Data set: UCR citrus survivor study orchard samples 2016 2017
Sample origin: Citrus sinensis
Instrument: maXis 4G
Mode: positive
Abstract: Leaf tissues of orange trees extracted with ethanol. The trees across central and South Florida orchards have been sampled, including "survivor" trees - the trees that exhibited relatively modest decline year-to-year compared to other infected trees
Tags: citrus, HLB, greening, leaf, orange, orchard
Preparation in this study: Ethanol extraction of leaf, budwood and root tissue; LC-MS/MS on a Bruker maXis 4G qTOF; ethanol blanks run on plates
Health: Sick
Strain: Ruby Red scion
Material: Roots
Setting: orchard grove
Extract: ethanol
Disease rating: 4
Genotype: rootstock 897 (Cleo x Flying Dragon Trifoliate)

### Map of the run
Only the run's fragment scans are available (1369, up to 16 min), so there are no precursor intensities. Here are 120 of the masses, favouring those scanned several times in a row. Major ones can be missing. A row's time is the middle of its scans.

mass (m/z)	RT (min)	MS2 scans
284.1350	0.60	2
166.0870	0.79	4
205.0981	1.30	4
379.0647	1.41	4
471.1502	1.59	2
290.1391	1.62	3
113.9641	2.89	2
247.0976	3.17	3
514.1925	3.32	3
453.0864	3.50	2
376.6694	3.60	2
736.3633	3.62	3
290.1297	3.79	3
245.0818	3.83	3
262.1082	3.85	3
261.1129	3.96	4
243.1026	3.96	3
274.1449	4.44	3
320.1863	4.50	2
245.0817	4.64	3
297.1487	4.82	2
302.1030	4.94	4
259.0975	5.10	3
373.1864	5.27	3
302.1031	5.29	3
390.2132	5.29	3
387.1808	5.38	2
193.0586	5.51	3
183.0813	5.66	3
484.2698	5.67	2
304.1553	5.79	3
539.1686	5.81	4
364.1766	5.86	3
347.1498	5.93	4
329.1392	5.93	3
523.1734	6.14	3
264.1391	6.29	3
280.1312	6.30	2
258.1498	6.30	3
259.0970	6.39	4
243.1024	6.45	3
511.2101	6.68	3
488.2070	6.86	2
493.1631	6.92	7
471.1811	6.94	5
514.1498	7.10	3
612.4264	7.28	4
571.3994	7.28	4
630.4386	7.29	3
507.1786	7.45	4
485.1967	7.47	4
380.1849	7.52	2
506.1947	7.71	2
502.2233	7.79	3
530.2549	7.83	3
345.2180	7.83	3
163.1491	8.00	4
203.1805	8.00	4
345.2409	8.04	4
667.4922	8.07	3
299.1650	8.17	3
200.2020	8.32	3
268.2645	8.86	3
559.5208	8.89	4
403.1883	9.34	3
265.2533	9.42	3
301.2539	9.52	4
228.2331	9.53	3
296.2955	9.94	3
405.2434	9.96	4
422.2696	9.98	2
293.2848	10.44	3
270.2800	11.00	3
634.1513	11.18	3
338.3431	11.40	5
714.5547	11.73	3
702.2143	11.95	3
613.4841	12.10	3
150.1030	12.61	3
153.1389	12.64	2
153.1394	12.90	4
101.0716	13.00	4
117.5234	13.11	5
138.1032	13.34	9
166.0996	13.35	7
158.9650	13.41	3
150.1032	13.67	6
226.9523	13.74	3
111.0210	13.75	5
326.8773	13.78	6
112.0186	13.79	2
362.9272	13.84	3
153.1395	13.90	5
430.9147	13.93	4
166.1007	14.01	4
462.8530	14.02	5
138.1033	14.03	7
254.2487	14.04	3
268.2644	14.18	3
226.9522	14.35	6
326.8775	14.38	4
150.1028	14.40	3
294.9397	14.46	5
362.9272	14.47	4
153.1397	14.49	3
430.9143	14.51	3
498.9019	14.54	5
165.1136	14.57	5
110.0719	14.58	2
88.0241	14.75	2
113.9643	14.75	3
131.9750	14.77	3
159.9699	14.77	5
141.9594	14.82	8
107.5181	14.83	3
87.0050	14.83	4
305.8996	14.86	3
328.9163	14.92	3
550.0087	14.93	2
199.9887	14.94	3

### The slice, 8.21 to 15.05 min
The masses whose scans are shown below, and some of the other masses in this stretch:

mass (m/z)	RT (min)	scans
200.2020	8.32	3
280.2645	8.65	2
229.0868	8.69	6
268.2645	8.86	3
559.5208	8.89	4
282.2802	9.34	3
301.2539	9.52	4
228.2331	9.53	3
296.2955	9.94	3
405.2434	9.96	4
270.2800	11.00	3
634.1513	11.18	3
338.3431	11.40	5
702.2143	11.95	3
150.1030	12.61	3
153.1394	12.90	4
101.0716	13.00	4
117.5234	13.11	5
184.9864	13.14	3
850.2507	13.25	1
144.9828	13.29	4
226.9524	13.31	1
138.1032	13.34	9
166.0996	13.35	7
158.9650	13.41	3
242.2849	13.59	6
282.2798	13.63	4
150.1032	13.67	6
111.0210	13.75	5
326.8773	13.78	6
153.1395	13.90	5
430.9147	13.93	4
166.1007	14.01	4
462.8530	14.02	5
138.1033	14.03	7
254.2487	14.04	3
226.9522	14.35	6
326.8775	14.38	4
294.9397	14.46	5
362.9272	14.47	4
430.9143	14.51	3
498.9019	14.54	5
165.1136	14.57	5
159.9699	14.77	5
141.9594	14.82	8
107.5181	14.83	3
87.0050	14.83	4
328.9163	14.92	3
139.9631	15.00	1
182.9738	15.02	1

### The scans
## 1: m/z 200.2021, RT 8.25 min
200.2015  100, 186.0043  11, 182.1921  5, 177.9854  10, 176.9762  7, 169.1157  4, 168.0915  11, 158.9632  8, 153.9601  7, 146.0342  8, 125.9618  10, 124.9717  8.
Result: Best ion formula, uncertain: C12H26NO+. A better scan would help confirm this.

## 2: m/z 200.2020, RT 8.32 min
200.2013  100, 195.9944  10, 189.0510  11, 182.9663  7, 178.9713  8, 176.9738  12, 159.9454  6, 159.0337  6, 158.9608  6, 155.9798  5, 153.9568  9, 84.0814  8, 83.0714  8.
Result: Best ion formula, uncertain: C12H26NO+. A better scan would help confirm this.

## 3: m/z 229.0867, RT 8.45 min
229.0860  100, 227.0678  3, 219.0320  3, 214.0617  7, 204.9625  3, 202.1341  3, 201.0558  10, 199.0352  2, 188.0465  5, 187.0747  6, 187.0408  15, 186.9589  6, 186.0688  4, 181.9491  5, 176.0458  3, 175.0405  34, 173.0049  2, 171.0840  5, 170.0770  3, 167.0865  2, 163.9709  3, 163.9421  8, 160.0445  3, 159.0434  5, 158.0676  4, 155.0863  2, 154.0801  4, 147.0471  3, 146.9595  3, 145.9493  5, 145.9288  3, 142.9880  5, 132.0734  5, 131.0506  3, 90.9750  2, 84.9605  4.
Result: The ion is C14H13O3+. Class: Coumarins and derivatives.
Fragment ions: 131.0506: C9H7O+; 155.0863: C12H11+; 159.0434: C10H7O2+; 167.0865: C13H11+; 175.0405: C10H7O3+; 187.0408: C11H7O3+; 187.0747: C12H11O2+; 201.0558: C12H9O3+; 229.0860: precursor

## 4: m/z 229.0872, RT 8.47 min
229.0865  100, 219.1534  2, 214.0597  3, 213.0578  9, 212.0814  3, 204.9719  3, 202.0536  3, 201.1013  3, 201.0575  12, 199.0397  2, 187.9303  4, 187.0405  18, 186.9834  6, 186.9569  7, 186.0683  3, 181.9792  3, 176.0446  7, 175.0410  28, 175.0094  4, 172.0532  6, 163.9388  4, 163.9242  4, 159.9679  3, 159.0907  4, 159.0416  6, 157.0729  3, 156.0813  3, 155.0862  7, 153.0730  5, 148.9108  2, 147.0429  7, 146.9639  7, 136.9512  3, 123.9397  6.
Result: Ion C14H13O3+, likely [M+H]+ of C14H12O3; structure open.

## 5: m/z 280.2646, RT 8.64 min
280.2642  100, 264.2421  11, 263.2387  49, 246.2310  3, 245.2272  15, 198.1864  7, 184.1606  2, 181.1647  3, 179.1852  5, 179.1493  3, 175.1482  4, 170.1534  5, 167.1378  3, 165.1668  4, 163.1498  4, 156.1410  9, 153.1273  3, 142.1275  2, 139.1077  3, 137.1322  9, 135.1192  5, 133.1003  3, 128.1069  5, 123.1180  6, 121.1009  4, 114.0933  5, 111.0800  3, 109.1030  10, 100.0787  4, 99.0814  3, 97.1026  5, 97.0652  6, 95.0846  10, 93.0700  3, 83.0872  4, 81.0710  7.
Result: Tentatively the lipid FA 18:2 amide (C18H33NO, [M+H]+).
Fragment ions: 81.0710: C6H9+; 83.0872: C6H11+; 93.0700: C7H9+; 95.0846: C7H11+; 97.0652: C6H9O+; 97.1026: C7H13+; 99.0814: C6H11O+; 109.1030: C8H13+; 111.0800: C7H11O+; 121.1009: C9H13+; 123.1180: C9H15+; 128.1069: C7H14NO+; 133.1003: C10H13+; 137.1322: C10H17+; 153.1273: C10H17O+; 163.1498: C12H19+; 170.1534: C10H20NO+; 198.1864: C12H24NO+; 245.2272: C18H29+; 263.2387: C18H31O+; 280.2642: precursor

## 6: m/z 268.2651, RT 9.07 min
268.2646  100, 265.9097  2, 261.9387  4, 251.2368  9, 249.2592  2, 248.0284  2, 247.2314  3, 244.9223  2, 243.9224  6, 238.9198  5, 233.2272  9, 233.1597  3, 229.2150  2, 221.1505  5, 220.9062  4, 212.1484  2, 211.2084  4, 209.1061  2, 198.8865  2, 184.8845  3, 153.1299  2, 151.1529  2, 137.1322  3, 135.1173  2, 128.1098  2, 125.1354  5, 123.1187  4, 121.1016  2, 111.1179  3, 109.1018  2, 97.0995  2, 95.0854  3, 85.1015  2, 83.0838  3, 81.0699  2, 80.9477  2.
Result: Best ion formula, uncertain: C17H34NO+. A better scan would help confirm this.

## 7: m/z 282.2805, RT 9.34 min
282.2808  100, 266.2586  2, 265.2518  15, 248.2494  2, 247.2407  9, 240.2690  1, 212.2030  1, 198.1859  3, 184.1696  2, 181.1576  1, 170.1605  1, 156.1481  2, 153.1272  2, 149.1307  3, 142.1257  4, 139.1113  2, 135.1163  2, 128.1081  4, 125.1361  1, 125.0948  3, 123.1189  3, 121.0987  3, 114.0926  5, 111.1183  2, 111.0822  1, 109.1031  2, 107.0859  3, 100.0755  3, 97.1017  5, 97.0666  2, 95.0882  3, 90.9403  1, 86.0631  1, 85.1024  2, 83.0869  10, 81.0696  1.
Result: Ion C18H36NO+, likely [M+H]+ of C18H35NO; structure open. Class: Fatty Acyls.
Fragment ions: 81.0696: C6H9+; 83.0869: C6H11+; 85.1024: C6H13+; 97.0666: C6H9O+; 97.1017: C7H13+; 100.0755: C5H10NO+; 107.0859: C8H11+; 111.0822: C7H11O+; 111.1183: C8H15+; 114.0926: C6H12NO+; 128.1081: C7H14NO+; 135.1163: C10H15+; 139.1113: C9H15O+; 153.1272: C10H17O+; 184.1696: C11H22NO+; 198.1859: C12H24NO+; 212.2030: C13H26NO+; 240.2690: C16H34N+; 265.2518: C18H33O+; 282.2808: precursor

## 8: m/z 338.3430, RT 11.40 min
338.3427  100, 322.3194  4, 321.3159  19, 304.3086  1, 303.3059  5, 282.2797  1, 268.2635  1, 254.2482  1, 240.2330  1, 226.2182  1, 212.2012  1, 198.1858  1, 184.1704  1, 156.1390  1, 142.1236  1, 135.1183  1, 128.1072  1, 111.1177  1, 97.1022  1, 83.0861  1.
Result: The ion is C22H44NO+.
Fragment ions: 83.0861: C6H11+; 97.1022: C7H13+; 111.1177: C8H15+; 128.1072: C7H14NO+; 135.1183: C10H15+; 142.1236: C8H16NO+; 156.1390: C9H18NO+; 184.1704: C11H22NO+; 198.1858: C12H24NO+; 212.2012: C13H26NO+; 226.2182: C14H28NO+; 240.2330: C15H30NO+; 254.2482: C16H32NO+; 268.2635: C17H34NO+; 282.2797: C18H36NO+; 303.3059: C22H39+; 321.3159: C22H41O+; 338.3427: precursor

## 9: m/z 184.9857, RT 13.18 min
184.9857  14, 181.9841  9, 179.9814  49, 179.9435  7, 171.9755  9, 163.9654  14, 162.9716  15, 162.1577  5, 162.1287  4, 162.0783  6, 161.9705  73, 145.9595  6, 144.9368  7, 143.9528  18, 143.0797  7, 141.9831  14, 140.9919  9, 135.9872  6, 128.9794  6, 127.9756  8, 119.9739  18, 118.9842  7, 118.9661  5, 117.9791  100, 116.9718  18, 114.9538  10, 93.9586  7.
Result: Likely inorganic or metal-containing ion.

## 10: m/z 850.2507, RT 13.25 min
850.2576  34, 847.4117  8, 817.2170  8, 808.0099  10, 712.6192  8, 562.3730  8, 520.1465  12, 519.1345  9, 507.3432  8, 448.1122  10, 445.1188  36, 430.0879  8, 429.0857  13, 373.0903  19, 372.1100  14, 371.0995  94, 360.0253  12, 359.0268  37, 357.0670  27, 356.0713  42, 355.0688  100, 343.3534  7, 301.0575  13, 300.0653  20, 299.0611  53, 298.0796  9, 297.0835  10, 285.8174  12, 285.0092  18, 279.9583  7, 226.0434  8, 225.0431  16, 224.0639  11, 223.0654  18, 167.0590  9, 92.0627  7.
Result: Likely siloxane background ion.

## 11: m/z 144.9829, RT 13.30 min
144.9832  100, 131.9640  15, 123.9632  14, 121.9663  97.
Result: Likely inorganic or metal-containing ion.

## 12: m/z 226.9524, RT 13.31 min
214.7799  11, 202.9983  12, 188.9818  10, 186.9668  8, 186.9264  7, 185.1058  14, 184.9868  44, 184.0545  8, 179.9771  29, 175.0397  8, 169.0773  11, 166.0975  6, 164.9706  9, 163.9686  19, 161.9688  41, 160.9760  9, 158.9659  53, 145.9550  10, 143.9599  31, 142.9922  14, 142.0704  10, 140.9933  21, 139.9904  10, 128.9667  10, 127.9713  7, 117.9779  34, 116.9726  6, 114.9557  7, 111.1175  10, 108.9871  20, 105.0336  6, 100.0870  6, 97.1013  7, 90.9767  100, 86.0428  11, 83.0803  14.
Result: Likely salt cluster ion.

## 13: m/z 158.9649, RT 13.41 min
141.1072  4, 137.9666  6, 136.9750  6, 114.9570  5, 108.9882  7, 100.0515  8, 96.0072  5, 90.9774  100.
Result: Likely salt cluster ion.

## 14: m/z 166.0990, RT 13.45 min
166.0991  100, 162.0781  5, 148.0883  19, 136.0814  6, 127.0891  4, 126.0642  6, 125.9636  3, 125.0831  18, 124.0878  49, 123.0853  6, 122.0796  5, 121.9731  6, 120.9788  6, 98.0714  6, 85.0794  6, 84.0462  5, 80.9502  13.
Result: Ion C8H12N3O+, likely [M+H]+ of C8H11N3O; structure open. A better scan would help confirm this.
Fragment ions: 98.0714: C4H8N3+; 124.0878: C6H10N3+; 148.0883: C8H10N3+; 166.0991: precursor
Possible structures for C8H11N3O [M+H]+ (probability): N-(2,5-dimethylpyrimidin-4-yl)acetamide, CC(=O)Nc1nc(C)ncc1C (in silico) (6%); N-(2,6-dimethylpyrimidin-4-yl)acetamide, CC(=O)Nc1cc(C)nc(C)n1 (in silico) (4%); N-(4,6-dimethylpyrimidin-2-yl)acetamide, CC(=O)Nc1nc(C)cc(C)n1 (4%); not listed (86%)

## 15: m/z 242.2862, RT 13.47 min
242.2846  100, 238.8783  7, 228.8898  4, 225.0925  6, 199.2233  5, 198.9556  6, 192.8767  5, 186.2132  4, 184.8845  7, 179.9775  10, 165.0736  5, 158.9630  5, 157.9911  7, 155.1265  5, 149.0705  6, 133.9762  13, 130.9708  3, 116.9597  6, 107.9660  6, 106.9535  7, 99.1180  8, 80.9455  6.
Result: Best ion formula, uncertain: C16H36N+. A better scan would help confirm this.

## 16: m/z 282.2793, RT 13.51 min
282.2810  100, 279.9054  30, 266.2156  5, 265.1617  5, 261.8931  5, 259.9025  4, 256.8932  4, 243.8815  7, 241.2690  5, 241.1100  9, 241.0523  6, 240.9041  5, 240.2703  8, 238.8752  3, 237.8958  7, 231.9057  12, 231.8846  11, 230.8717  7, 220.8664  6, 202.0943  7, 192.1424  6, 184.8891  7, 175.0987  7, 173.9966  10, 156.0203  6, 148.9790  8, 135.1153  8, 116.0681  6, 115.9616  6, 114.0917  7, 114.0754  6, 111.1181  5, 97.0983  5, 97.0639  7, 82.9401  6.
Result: Best ion formula, uncertain: C18H36NO+.

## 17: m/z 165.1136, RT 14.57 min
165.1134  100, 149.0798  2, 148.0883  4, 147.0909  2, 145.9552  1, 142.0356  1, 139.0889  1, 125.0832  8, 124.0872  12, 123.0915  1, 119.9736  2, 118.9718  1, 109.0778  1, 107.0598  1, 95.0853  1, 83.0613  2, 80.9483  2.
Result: The ion is C8H13N4+.
Fragment ions: 83.0613: C4H7N2+; 107.0598: C6H7N2+; 109.0778: C6H9N2+; 123.0915: C7H11N2+; 124.0872: C6H10N3+; 125.0832: C5H9N4+; 148.0883: C8H10N3+; 165.1134: precursor

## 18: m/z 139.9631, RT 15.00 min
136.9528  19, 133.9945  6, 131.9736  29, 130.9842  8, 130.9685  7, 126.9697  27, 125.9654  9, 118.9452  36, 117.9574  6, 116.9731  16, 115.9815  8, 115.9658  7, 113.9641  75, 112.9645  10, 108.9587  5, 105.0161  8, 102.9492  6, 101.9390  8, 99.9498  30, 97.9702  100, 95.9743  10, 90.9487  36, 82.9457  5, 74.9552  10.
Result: Likely inorganic or metal-containing ion.

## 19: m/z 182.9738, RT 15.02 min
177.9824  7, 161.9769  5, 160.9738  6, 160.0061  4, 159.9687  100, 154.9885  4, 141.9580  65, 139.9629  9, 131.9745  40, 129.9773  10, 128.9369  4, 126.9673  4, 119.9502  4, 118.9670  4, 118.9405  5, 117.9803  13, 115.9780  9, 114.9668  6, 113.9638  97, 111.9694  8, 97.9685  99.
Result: Likely inorganic or metal-containing ion.

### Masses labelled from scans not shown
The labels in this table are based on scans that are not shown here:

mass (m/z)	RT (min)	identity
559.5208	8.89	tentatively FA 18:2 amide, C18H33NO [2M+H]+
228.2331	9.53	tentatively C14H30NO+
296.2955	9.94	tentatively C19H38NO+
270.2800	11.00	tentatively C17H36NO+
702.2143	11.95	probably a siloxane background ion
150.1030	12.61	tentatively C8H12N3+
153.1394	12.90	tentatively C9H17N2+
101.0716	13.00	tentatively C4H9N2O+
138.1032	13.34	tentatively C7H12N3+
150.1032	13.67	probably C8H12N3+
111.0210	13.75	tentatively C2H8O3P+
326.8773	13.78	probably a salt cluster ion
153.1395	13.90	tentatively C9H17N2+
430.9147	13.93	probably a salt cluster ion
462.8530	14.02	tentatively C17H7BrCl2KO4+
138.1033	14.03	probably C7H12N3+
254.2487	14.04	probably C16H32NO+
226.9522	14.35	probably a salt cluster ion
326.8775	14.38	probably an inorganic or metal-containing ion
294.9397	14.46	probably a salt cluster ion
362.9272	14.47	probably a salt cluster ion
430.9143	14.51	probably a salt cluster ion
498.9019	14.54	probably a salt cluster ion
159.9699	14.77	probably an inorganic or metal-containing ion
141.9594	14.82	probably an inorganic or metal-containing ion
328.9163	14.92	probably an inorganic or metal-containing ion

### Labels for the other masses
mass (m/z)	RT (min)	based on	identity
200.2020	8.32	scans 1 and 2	tentatively C12H26NO+
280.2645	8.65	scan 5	tentatively FA 18:2 amide, C18H33NO [M+H]+
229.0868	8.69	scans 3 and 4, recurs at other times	probably C14H12O3 [M+H]+ (perhaps background, or a peak's tail)
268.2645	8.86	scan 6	tentatively C17H34NO+
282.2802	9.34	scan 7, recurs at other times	probably C18H35NO [M+H]+ (perhaps background, or a peak's tail)
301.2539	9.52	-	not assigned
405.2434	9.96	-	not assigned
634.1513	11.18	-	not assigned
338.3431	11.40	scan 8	C22H44NO+
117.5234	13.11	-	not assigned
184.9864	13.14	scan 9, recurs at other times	probably an inorganic or metal-containing ion (perhaps background, or a peak's tail)
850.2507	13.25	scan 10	probably a siloxane background ion
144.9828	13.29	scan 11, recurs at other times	probably an inorganic or metal-containing ion (perhaps background, or a peak's tail)
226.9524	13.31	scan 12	probably a salt cluster ion
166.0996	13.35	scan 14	probably C8H11N3O [M+H]+
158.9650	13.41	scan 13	probably a salt cluster ion
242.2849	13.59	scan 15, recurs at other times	tentatively C16H36N+ (perhaps background, or a peak's tail)
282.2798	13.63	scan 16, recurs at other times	tentatively C18H36NO+ (perhaps background, or a peak's tail)
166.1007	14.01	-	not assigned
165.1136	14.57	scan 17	C8H13N4+
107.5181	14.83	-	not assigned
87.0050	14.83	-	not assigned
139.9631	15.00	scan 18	probably an inorganic or metal-containing ion
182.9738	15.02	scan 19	probably an inorganic or metal-containing ion